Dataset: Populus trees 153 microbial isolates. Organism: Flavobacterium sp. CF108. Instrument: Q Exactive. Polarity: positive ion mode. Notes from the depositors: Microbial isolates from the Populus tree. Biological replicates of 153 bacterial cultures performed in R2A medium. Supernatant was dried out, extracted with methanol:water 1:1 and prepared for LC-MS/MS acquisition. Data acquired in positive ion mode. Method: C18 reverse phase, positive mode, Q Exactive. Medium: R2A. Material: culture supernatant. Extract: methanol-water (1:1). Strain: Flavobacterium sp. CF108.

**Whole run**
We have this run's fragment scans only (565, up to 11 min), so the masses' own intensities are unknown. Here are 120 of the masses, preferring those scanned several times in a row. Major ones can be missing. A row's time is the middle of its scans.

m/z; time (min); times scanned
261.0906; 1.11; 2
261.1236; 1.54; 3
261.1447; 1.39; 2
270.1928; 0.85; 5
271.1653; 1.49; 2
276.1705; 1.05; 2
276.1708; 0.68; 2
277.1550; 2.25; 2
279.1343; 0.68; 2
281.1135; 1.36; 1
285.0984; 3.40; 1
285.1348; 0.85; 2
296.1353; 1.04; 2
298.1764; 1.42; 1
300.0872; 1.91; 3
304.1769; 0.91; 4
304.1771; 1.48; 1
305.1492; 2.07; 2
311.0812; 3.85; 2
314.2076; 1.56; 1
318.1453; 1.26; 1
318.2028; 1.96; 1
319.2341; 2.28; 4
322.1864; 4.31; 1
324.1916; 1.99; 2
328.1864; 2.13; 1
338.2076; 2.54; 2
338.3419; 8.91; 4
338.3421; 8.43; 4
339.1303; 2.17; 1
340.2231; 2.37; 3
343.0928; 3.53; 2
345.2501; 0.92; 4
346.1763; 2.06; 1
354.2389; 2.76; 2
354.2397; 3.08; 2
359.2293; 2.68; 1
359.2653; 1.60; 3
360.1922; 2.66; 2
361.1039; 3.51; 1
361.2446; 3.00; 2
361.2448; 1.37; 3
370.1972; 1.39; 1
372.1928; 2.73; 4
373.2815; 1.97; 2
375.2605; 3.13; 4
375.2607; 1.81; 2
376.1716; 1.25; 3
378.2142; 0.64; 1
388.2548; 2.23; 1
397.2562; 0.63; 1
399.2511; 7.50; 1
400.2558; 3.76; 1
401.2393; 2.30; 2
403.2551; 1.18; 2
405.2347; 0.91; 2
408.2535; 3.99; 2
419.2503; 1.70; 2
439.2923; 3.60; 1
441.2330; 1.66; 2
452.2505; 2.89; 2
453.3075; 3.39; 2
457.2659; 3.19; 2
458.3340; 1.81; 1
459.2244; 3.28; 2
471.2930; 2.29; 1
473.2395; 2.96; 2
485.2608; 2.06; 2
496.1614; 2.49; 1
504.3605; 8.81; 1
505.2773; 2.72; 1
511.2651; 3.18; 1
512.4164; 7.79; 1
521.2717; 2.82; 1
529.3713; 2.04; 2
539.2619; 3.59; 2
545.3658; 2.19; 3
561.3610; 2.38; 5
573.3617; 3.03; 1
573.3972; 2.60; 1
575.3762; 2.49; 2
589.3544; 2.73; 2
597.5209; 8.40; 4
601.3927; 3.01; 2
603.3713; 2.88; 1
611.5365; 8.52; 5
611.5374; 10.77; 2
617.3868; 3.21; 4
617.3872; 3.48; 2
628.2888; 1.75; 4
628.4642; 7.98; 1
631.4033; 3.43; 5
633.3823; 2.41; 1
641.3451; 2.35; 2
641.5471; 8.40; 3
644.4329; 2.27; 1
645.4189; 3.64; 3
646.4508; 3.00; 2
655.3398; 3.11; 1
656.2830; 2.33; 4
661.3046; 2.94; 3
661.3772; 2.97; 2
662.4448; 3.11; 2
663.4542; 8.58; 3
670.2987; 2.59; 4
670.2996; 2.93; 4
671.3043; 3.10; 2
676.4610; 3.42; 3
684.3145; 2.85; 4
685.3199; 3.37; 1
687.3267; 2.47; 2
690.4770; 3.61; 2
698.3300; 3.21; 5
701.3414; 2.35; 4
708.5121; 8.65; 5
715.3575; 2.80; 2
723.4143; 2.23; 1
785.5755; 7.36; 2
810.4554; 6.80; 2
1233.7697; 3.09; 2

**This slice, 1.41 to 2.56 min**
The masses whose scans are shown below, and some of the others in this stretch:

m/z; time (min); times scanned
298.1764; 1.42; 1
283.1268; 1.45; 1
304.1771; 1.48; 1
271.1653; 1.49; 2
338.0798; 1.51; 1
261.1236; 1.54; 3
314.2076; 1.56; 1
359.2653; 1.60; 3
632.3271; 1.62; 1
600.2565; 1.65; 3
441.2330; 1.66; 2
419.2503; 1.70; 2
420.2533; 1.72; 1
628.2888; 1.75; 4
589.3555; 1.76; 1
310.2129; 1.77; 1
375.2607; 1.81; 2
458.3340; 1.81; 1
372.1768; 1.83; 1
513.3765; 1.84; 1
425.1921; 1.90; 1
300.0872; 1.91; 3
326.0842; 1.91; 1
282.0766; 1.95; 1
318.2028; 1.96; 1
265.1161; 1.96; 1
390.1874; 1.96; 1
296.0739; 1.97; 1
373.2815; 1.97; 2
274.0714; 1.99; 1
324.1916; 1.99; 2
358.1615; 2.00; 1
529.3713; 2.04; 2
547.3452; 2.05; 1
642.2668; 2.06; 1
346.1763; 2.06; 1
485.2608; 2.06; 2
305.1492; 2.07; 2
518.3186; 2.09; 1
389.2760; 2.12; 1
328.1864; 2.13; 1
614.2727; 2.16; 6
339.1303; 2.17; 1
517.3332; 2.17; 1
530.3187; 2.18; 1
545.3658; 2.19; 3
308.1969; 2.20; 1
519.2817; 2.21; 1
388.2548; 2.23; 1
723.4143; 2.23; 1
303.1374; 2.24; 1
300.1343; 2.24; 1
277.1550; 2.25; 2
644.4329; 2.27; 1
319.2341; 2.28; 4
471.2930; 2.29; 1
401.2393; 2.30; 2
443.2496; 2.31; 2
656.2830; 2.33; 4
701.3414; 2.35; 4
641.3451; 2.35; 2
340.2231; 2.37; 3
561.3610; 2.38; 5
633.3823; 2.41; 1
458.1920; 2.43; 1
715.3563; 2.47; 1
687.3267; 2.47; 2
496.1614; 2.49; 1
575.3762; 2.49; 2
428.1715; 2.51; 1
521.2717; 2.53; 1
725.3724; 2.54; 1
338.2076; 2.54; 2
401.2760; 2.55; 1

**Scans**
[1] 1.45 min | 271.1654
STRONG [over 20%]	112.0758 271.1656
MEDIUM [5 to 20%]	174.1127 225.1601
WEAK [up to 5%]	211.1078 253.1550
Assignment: C13H23N2O4+; most likely C13H22N2O4 as [M+H]+. No structure assigned. Confidence 0.98. Likely class: Carboxylic acids and derivatives.
Peaks: 112.0758 = C6H10NO+ loss of C7H13NO3; 174.1127 = C8H16NO3+ loss of C5H7NO; 211.1078 = C10H15N2O3+ loss of C3H8O; 225.1601 = C12H21N2O2+ loss of CH2O2; 253.1550 = C13H21N2O3+ loss of H2O; 271.1656 = C13H23N2O4+ precursor

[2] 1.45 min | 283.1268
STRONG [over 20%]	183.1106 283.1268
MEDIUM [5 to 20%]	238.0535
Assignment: Tentatively gamma-Glutamylleucine, CC(C)CC(NC(=O)CCC(N)C(=O)O)C(=O)O or a related isomer (C11H20N2O5, [M+Na]+). Confidence 0.56. Likely class: Carboxylic acids and derivatives. Another ion of the same compound would help confirm this.
Peaks: 183.1106 = C7H16N2NaO2+ loss of C4H4O3; 283.1268 = C11H20N2NaO5+ precursor

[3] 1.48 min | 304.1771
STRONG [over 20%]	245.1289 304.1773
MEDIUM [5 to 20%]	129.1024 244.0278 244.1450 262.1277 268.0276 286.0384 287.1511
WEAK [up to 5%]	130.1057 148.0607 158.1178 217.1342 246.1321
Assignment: C15H22N5O2+; most likely C15H21N5O2 as [M+H]+. No structure assigned. Confidence 0.93. Likely class: Carboxylic acids and derivatives.
Candidates for C15H21N5O2 [M+H]+, with the chance of each: N=C(N)NCCCC1NC(=O)C(Cc2ccccc2)NC1=O, p=0.43; not listed, p=0.57
Peaks: 129.1024 = C6H13N2O+ loss of C9H9N3O; 158.1178 = C8H16NO2+ loss of C7H6N4; 217.1342 = C13H17N2O+ loss of C2H5N3O; 244.1450 = C14H18N3O+ loss of CH4N2O; 245.1289 = C14H17N2O2+ loss of CH5N3; 287.1511 = C15H19N4O2+ loss of NH3; 304.1773 = C15H22N5O2+ precursor

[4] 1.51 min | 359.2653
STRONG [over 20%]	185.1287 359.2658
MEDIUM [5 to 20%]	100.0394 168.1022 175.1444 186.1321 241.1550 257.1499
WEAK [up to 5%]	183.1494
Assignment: Ion formula probably C17H35N4O4+. Confidence 0.53.
Peaks: 100.0394 = C4H6NO2+; 168.1022 = C9H14NO2+ loss of C8H21N3O2; 175.1444 = C8H19N2O2+ loss of C9H16N2O2; 183.1494 = C10H19N2O+ loss of C7H16N2O3; 185.1287 = C9H17N2O2+ loss of C8H18N2O2; 241.1550 = C12H21N2O3+ loss of C5H14N2O; 257.1499 = C12H21N2O4+ loss of C5H14N2; 359.2658 = C17H35N4O4+ precursor

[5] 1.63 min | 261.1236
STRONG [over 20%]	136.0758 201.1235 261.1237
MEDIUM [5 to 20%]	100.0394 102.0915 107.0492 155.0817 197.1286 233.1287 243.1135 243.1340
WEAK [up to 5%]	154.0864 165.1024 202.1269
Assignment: Ion formula C14H17N2O3+; adduct and structure open. Confidence 1.00. Likely class: Carboxylic acids and derivatives.
Peaks: 100.0394 = C4H6NO2+ loss of C10H11NO; 102.0915 = C5H12NO+ loss of C9H5NO2; 107.0492 = C7H7O+ loss of C7H10N2O2; 136.0758 = C8H10NO+ loss of C6H7NO2; 154.0864 = C8H12NO2+ loss of C6H5NO; 155.0817 = C7H11N2O2+ loss of C7H6O; 165.1024 = C9H13N2O+ loss of C5H4O2; 233.1287 = C13H17N2O2+ loss of CO; 243.1135 = C14H15N2O2+ loss of H2O; 261.1237 = C14H17N2O3+ precursor

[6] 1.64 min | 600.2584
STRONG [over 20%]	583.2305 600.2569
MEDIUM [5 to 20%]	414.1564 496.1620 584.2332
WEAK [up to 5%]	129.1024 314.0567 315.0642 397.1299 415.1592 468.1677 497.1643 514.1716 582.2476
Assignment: C28H35FN7O7+ fits the precursor's mass; [M+H]+ of C28H34FN7O7. Structure not assigned.
Peaks: 129.1024 = C6H13N2O+; 315.0642 = C13H8FN6O3+; 496.1620 = C24H23FN5O6+ loss of C4H12N2O; 514.1716 = C24H25FN5O7+ loss of C4H10N2; 582.2476 = C28H33FN7O6+ loss of H2O; 583.2305 = C28H32FN6O7+ loss of NH3; 600.2569 = C28H35FN7O7+ precursor

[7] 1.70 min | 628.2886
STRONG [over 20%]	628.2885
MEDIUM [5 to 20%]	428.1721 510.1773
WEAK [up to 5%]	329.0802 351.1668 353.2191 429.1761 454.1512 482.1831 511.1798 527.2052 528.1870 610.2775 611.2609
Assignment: Ranked ion formulas (unconfirmed): C32H42N3O10+, score 0.42. Neutral losses: NH3 to 611.2609, H2O to 610.2775.

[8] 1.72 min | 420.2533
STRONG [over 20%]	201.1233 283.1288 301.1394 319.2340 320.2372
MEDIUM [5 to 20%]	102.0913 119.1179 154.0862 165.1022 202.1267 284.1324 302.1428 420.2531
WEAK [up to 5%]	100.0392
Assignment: C18H35N4O7+; most likely C18H34N4O7 as [M+H]+. No structure assigned. The selected precursor is its M+1 isotope peak. Confidence 0.70.

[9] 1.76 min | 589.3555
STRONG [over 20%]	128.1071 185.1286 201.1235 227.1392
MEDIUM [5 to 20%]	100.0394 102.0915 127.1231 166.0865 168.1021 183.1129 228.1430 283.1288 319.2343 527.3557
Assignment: Ion formula probably C26H49N6O9+. Confidence 0.65.
Peaks: 100.0394 = C4H6NO2+; 102.0915 = C5H12NO+; 127.1231 = C7H15N2+; 128.1071 = C7H14NO+; 166.0865 = C9H12NO2+; 168.1021 = C9H14NO2+; 183.1129 = C9H15N2O2+; 185.1286 = C9H17N2O2+; 201.1235 = C9H17N2O3+; 227.1392 = C11H19N2O3+; 283.1288 = C13H19N2O5+; 319.2343 = C14H31N4O4+; 527.3557 = C25H47N6O6+ loss of CH2O3

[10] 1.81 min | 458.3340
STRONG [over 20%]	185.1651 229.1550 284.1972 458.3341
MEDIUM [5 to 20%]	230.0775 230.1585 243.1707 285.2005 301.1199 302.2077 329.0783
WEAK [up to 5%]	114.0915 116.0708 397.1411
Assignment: Low-mass fragments fit 116.0708 C5H10NO2+, 114.0915 C6H12NO+.

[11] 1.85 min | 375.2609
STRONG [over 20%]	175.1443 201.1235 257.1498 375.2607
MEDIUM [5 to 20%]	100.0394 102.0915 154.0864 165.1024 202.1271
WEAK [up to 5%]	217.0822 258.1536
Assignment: C17H35N4O5+; most likely C17H34N4O5 as [M+H]+. No structure assigned. Confidence 0.98.
Candidates for C17H34N4O5 [M+H]+, with the chance of each: CCC(=O)N(O)CCCCCNC(=O)CCC(=O)N(O)CCCCCN (in silico), p=0.19; not listed, p=0.81
Peaks: 100.0394 = C4H6NO2+; 102.0915 = C5H12NO+; 154.0864 = C8H12NO2+; 165.1024 = C9H13N2O+; 175.1443 = C8H19N2O2+; 201.1235 = C9H17N2O3+ loss of C8H18N2O2; 217.0822 = C8H13N2O5+ loss of C9H22N2; 257.1498 = C12H21N2O4+ loss of C5H14N2O; 375.2607 = C17H35N4O5+ precursor

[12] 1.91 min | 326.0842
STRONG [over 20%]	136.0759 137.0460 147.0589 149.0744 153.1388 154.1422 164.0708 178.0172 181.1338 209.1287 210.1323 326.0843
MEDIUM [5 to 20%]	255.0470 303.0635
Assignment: Ion formula probably C10H20N3O5S2+. Confidence 0.59.
Peaks: 136.0759 = C8H10NO+; 137.0460 = C5H13S2+ loss of C5H7N3O5; 147.0589 = C5H11N2OS+ loss of C5H9NO4S; 149.0744 = C5H13N2OS+ loss of C5H7NO4S; 153.1388 = C9H17N2+ loss of CH3NO5S2; 164.0708 = C9H10NO2+; 178.0172 = C5H8NO4S+ loss of C5H12N2OS; 255.0470 = C7H15N2O4S2+ loss of C3H5NO; 326.0843 = C10H20N3O5S2+ precursor

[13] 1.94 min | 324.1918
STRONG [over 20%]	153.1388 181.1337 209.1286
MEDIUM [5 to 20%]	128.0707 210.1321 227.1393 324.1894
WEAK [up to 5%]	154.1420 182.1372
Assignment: C16H26N3O4+; most likely C16H25N3O4 as [M+H]+. No structure assigned. Confidence 0.98. Likely class: Carboxylic acids and derivatives.
Peaks: 128.0707 = C6H10NO2+ loss of C10H16N2O2; 153.1388 = C9H17N2+ loss of C7H9NO4; 181.1337 = C10H17N2O+ loss of C6H9NO3; 209.1286 = C11H17N2O2+ loss of C5H9NO2; 227.1393 = C11H19N2O3+ loss of C5H7NO; 324.1894 = C16H26N3O4+ precursor

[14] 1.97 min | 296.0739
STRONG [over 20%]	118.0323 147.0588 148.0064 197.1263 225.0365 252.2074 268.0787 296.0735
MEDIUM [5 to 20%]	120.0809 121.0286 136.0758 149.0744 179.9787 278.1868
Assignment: Neutral losses: CO to 268.0787. Low-mass fragments fit 136.0758 C8H10NO+.

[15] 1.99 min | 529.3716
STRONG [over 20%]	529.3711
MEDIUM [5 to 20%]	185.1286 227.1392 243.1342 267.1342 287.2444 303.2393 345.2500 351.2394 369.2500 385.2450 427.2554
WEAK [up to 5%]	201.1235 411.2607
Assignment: C25H49N6O6+; most likely C25H48N6O6 as [M+H]+. No structure assigned. Confidence 0.99.
Candidates for C25H48N6O6 [M+H]+, with the chance of each: CC(=O)NCCCCCNC(=O)CCC(=O)NCCCCCNC(=O)CCC(=O)N(O)CCCCCN (in silico), p=0.05; CC(=O)NCCCCCNC(=O)CCC(=O)N(O)CCCCCNC(=O)CCC(=O)NCCCCCN (in silico), p=0.04; CC(=O)NCCCCCNC(=O)CCC(=O)NCCCCCNC(=O)CCC(=O)NCCCCCNO, p=0.03; not listed, p=0.88
Peaks: 185.1286 = C9H17N2O2+; 201.1235 = C9H17N2O3+; 227.1392 = C11H19N2O3+; 243.1342 = C11H19N2O4+; 267.1342 = C13H19N2O4+; 287.2444 = C14H31N4O2+; 303.2393 = C14H31N4O3+; 345.2500 = C16H33N4O4+ loss of C9H16N2O2; 351.2394 = C18H31N4O3+ loss of C7H18N2O3; 369.2500 = C18H33N4O4+ loss of C7H16N2O2; 385.2450 = C18H33N4O5+ loss of C7H16N2O; 411.2607 = C20H35N4O5+ loss of C5H14N2O; 427.2554 = C20H35N4O6+ loss of C5H14N2; 529.3711 = C25H49N6O6+ precursor

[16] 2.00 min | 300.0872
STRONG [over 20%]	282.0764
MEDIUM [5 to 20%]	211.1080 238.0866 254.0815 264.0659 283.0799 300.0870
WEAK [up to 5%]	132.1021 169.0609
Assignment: Ion formula probably C16H14NO5+. Confidence 0.70.
Peaks: 238.0866 = C15H12NO2+ loss of CH2O3; 254.0815 = C15H12NO3+ loss of CH2O2; 264.0659 = C16H10NO3+ loss of 2 H2O; 282.0764 = C16H12NO4+ loss of H2O; 300.0870 = C16H14NO5+ precursor

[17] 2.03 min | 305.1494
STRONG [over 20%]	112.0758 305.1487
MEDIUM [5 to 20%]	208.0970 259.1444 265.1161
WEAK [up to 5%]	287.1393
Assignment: C16H21N2O4+; most likely C16H20N2O4 as [M+H]+. No structure assigned. Confidence 0.97. Likely class: Carboxylic acids and derivatives.
Candidates for C16H20N2O4 [M+H]+, with the chance of each: CC(=O)N1CCCC1C(=O)NC(Cc1ccccc1)C(=O)O, p=0.23; CC(=O)NC(Cc1ccccc1)C(=O)N1CCCC1C(=O)O, p=0.04; not listed, p=0.73
Peaks: 112.0758 = C6H10NO+ loss of C10H11NO3; 208.0970 = C11H14NO3+ loss of C5H7NO; 259.1444 = C15H19N2O2+ loss of CH2O2; 287.1393 = C16H19N2O3+ loss of H2O; 305.1487 = C16H21N2O4+ precursor

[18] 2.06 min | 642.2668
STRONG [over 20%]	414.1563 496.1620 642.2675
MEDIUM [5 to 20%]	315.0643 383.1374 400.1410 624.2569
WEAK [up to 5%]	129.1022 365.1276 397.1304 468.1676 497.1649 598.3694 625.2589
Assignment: Ranked ion formulas (unconfirmed): C33H36N7O7+, score 0.12. Neutral losses: H2O to 624.2569. Low-mass fragments fit 129.1022 C6H13N2O+.

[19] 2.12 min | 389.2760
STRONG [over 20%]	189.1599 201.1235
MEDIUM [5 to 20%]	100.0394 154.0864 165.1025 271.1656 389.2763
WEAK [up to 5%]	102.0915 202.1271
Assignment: Tentatively CCCC(=O)N(O)CCCCCNC(=O)CCC(=O)N(O)CCCCCN or a related isomer (C18H36N4O5, [M+H]+). Confidence 0.52. Likely class: Fatty Acyls.
Candidates for C18H36N4O5 [M+H]+, with the chance of each: CCCC(=O)N(O)CCCCCNC(=O)CCC(=O)N(O)CCCCCN, p=0.32; not listed, p=0.68
Peaks: 100.0394 = C4H6NO2+; 102.0915 = C5H12NO+; 154.0864 = C8H12NO2+; 165.1025 = C9H13N2O+; 189.1599 = C9H21N2O2+; 201.1235 = C9H17N2O3+ loss of C9H20N2O2; 271.1656 = C13H23N2O4+ loss of C5H14N2O; 389.2763 = C18H37N4O5+ precursor

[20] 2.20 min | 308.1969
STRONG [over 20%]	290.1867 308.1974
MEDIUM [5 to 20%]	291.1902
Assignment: C16H26N3O3+; most likely C16H25N3O3 as [M+H]+. No structure assigned. Confidence 0.71.
Peaks: 290.1867 = C16H24N3O2+ loss of H2O; 308.1974 = C16H26N3O3+ precursor

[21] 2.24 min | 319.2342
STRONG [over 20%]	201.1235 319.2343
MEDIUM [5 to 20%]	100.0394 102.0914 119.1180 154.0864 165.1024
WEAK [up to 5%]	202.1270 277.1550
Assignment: C14H31N4O4+; most likely C14H30N4O4 as [M+H]+. No structure assigned. Confidence 0.91.
Candidates for C14H30N4O4 [M+H]+, with the chance of each: NCCCCCN(O)C(=O)CCC(=O)NCCCCCNO (in silico), p=0.15; NCCCCCN(O)C(=O)CCC(=O)N(O)CCCCCN (in silico), p=0.06; not listed, p=0.79
Peaks: 100.0394 = C4H6NO2+; 102.0914 = C5H12NO+; 119.1180 = C5H15N2O+; 154.0864 = C8H12NO2+; 165.1024 = C9H13N2O+; 201.1235 = C9H17N2O3+ loss of C5H14N2O; 319.2343 = C14H31N4O4+ precursor

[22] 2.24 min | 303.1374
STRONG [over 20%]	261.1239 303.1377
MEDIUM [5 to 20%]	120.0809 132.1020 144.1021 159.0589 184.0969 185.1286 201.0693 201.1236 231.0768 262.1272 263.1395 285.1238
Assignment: Ion formula probably C13H23N2O4S+. Another ion of the same compound would help confirm this. Confidence 0.52.
Peaks: 120.0809 = C8H10N+ loss of C5H13NO4S; 132.1020 = C6H14NO2+ loss of C7H9NO2S; 144.1021 = C7H14NO2+ loss of C6H9NO2S; 159.0589 = C6H11N2OS+ loss of C7H12O3; 184.0969 = C9H14NO3+ loss of C4H9NOS; 185.1286 = C9H17N2O2+ loss of C4H6O2S; 201.0693 = C8H13N2O2S+ loss of C5H10O2; 201.1236 = C9H17N2O3+ loss of C4H6OS; 303.1377 = C13H23N2O4S+ precursor

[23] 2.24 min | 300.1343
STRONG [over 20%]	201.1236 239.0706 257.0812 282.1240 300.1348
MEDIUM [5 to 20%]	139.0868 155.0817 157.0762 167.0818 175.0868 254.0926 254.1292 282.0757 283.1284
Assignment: C16H18N3O3+; most likely C16H17N3O3 as [M+H]+. No structure assigned. Confidence 0.78.
Peaks: 139.0868 = C7H11N2O+ loss of C9H7NO2; 155.0817 = C7H11N2O2+ loss of C9H7NO; 157.0762 = C10H9N2+ loss of C6H9NO3; 167.0818 = C8H11N2O2+ loss of C8H7NO; 175.0868 = C10H11N2O+ loss of C6H7NO2; 239.0706 = C15H11O3+ loss of CH7N3; 254.0926 = C14H12N3O2+ loss of C2H6O; 254.1292 = C15H16N3O+ loss of CH2O2; 282.1240 = C16H16N3O2+ loss of H2O; 300.1348 = C16H18N3O3+ precursor

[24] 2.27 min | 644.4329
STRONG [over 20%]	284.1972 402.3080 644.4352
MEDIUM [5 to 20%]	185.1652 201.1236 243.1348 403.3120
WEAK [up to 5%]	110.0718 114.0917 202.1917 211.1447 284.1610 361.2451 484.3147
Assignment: Low-mass fragments fit 114.0917 C6H12NO+.

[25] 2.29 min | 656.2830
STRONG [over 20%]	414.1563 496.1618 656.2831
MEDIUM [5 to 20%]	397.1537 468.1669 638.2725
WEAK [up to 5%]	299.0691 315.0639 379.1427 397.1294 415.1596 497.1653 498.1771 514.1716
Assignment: Neutral losses: H2O to 638.2725.

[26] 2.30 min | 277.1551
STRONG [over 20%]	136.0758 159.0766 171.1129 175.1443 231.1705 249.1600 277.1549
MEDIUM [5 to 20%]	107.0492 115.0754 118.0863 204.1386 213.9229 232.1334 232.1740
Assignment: C15H21N2O3+; most likely C15H20N2O3 as [M+H]+. No structure assigned. Confidence 0.97. Likely class: Carboxylic acids and derivatives.
Peaks: 107.0492 = C7H7O+ loss of C8H14N2O2; 115.0754 = C6H11O2+ loss of C9H10N2O; 118.0863 = C5H12NO2+ loss of C10H9NO; 136.0758 = C8H10NO+ loss of C7H11NO2; 159.0766 = C6H11N2O3+ loss of C9H10; 171.1129 = C8H15N2O2+ loss of C7H6O; 204.1386 = C13H18NO+ loss of C2H3NO2; 232.1334 = C14H18NO2+ loss of CH3NO; 249.1600 = C14H21N2O2+ loss of CO; 277.1549 = C15H21N2O3+ precursor

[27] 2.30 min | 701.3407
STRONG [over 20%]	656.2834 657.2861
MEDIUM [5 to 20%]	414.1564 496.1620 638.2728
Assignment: Neutral losses: C2H7N to 656.2834.

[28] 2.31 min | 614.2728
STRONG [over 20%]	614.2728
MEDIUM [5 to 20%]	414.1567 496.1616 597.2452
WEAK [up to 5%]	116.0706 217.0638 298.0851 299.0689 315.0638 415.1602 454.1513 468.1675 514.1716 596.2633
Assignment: Level 4: C29H37FN7O7+.
Peaks: 116.0706 = C5H10NO2+; 217.0638 = C9H6FN6+; 298.0851 = C13H9FN7O+; 454.1513 = C22H21FN5O5+ loss of C7H16N2O2; 496.1616 = C24H23FN5O6+ loss of C5H14N2O; 514.1716 = C24H25FN5O7+ loss of C5H12N2; 596.2633 = C29H35FN7O6+ loss of H2O; 597.2452 = C29H34FN6O7+ loss of NH3; 614.2728 = C29H37FN7O7+ precursor

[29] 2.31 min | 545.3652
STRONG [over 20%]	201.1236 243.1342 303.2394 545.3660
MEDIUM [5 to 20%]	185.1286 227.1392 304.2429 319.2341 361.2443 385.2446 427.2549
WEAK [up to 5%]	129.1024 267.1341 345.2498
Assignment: C25H49N6O7+; most likely C25H48N6O7 as [M+H]+. No structure assigned. Confidence 0.99. Likely class: Fatty Acyls.
Candidates for C25H48N6O7 [M+H]+, with the chance of each: CC(=O)N(O)CCCCCNC(=O)CCC(=O)N(O)CCCCCNC(=O)CCC(=O)NCCCCCN, p=0.15; CC(=O)NCCCCCNC(=O)CCC(=O)N(O)CCCCCNC(=O)CCC(=O)N(O)CCCCCN, p=0.08; CC(=O)N(O)CCCCCNC(=O)CCC(=O)NCCCCCNC(=O)CCC(=O)N(O)CCCCCN, p=0.05; not listed, p=0.72
Peaks: 129.1024 = C6H13N2O+; 185.1286 = C9H17N2O2+; 201.1236 = C9H17N2O3+; 227.1392 = C11H19N2O3+; 243.1342 = C11H19N2O4+; 267.1341 = C13H19N2O4+; 303.2394 = C14H31N4O3+; 319.2341 = C14H31N4O4+; 345.2498 = C16H33N4O4+; 361.2443 = C16H33N4O5+ loss of C9H16N2O2; 385.2446 = C18H33N4O5+ loss of C7H16N2O2; 427.2549 = C20H35N4O6+ loss of C5H14N2O; 545.3660 = C25H49N6O7+ precursor

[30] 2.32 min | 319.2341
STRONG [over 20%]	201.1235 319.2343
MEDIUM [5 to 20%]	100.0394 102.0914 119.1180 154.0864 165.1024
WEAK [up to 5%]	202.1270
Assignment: C14H31N4O4+; most likely C14H30N4O4 as [M+H]+. No structure assigned. Confidence 0.91.
Candidates for C14H30N4O4 [M+H]+, with the chance of each: NCCCCCN(O)C(=O)CCC(=O)NCCCCCNO (in silico), p=0.15; NCCCCCN(O)C(=O)CCC(=O)N(O)CCCCCN (in silico), p=0.06; not listed, p=0.79
Peaks: 100.0394 = C4H6NO2+; 102.0914 = C5H12NO+; 119.1180 = C5H15N2O+; 154.0864 = C8H12NO2+; 165.1024 = C9H13N2O+; 201.1235 = C9H17N2O3+ loss of C5H14N2O; 319.2343 = C14H31N4O4+ precursor

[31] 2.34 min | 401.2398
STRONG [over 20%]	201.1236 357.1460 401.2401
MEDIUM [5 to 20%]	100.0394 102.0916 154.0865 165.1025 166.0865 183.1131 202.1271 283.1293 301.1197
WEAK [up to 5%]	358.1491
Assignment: Ion formula C18H33N4O6+; adduct and structure open. Confidence 1.00. Likely class: Macrolactams.
Peaks: 100.0394 = C4H6NO2+; 102.0916 = C5H12NO+; 154.0865 = C8H12NO2+; 165.1025 = C9H13N2O+; 166.0865 = C9H12NO2+; 183.1131 = C9H15N2O2+; 201.1236 = C9H17N2O3+; 283.1293 = C13H19N2O5+ loss of C5H14N2O; 401.2401 = C18H33N4O6+ precursor

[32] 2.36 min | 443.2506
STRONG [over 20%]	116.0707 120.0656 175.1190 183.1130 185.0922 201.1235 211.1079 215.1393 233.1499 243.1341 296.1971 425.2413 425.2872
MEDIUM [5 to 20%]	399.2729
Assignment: Ion formula probably C20H35N4O7+. Confidence 0.79.
Peaks: 116.0707 = C5H10NO2+; 120.0656 = C4H10NO3+; 175.1190 = C6H15N4O2+; 183.1130 = C9H15N2O2+; 185.0922 = C8H13N2O3+; 201.1235 = C9H17N2O3+; 211.1079 = C10H15N2O3+; 215.1393 = C10H19N2O3+; 233.1499 = C10H21N2O4+; 243.1341 = C11H19N2O4+; 296.1971 = C15H26N3O3+ loss of C5H9NO4; 425.2413 = C20H33N4O6+ loss of H2O

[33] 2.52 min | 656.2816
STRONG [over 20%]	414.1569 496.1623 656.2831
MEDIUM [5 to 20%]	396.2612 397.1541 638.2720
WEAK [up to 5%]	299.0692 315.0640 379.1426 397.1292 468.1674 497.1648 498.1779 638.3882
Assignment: Ranked ion formulas (unconfirmed): C33H42N3O11+, score 0.16. Neutral losses: H2O to 638.2720.

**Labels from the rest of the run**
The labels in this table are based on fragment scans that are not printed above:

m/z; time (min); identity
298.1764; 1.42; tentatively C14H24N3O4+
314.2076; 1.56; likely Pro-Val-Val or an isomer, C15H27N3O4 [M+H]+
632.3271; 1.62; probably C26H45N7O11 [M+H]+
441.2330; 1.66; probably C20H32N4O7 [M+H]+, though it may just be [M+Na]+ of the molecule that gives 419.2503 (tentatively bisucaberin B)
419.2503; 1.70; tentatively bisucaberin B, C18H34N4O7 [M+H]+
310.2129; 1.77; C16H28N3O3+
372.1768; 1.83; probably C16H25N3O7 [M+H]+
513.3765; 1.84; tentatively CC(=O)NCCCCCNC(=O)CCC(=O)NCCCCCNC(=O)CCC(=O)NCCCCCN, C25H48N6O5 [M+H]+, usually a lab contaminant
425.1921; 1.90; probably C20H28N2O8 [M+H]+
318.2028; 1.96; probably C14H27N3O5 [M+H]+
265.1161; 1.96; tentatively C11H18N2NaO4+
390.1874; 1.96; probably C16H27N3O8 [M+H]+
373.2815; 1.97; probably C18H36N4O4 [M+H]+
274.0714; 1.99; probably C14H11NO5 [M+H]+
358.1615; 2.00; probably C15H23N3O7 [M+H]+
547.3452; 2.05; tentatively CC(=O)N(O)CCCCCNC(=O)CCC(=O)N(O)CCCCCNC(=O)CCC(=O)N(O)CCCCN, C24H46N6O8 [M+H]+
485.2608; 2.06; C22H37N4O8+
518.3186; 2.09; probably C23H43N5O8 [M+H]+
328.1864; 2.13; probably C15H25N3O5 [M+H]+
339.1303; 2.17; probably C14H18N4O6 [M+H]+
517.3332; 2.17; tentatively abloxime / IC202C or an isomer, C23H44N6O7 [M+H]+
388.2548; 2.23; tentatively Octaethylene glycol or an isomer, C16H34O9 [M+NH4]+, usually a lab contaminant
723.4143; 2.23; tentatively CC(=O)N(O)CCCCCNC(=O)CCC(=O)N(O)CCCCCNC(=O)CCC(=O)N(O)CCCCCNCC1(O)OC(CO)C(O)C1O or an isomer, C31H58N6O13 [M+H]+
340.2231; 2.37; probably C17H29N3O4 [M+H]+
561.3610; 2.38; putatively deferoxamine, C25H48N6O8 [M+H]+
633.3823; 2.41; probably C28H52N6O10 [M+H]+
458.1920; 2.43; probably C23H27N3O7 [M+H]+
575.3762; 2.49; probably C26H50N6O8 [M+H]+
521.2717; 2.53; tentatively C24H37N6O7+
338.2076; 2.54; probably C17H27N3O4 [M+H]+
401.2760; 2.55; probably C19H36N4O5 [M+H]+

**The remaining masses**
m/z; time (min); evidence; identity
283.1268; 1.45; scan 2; tentatively gamma-Glutamylleucine or an isomer, C11H20N2O5 [M+Na]+
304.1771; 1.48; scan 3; probably C15H21N5O2 [M+H]+
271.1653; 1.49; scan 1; probably C13H22N2O4 [M+H]+
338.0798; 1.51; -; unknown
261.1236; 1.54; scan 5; C14H17N2O3+
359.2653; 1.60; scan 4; tentatively C17H35N4O4+
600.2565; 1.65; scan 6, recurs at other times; probably C28H34FN7O7 [M+H]+ (perhaps background, or a peak's tail)
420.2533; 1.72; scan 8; perhaps an isotope peak of C18H35N4O7+
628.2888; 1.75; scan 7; unknown
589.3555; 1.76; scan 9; tentatively C26H49N6O9+
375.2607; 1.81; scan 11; probably C17H34N4O5 [M+H]+
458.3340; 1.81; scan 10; unknown
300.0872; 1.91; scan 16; tentatively C16H14NO5+
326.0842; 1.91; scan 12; tentatively C10H20N3O5S2+
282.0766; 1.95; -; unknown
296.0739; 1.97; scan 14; unknown
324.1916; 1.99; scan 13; probably C16H25N3O4 [M+H]+
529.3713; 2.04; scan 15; probably C25H48N6O6 [M+H]+
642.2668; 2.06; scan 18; unknown
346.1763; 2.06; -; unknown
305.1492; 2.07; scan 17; probably C16H20N2O4 [M+H]+
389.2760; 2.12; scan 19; tentatively CCCC(=O)N(O)CCCCCNC(=O)CCC(=O)N(O)CCCCCN or an isomer, C18H36N4O5 [M+H]+
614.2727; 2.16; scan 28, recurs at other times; C29H37FN7O7+ (perhaps background, or a peak's tail)
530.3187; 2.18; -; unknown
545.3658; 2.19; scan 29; probably C25H48N6O7 [M+H]+
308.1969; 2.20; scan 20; probably C16H25N3O3 [M+H]+
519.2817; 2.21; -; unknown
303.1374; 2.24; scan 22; tentatively C13H23N2O4S+
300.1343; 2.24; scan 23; probably C16H17N3O3 [M+H]+
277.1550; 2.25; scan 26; probably C15H20N2O3 [M+H]+
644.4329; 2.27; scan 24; unknown
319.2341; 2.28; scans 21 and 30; probably C14H30N4O4 [M+H]+
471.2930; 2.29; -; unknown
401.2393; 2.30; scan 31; C18H33N4O6+
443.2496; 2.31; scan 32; tentatively C20H35N4O7+
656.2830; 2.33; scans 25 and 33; unknown
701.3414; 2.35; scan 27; unknown
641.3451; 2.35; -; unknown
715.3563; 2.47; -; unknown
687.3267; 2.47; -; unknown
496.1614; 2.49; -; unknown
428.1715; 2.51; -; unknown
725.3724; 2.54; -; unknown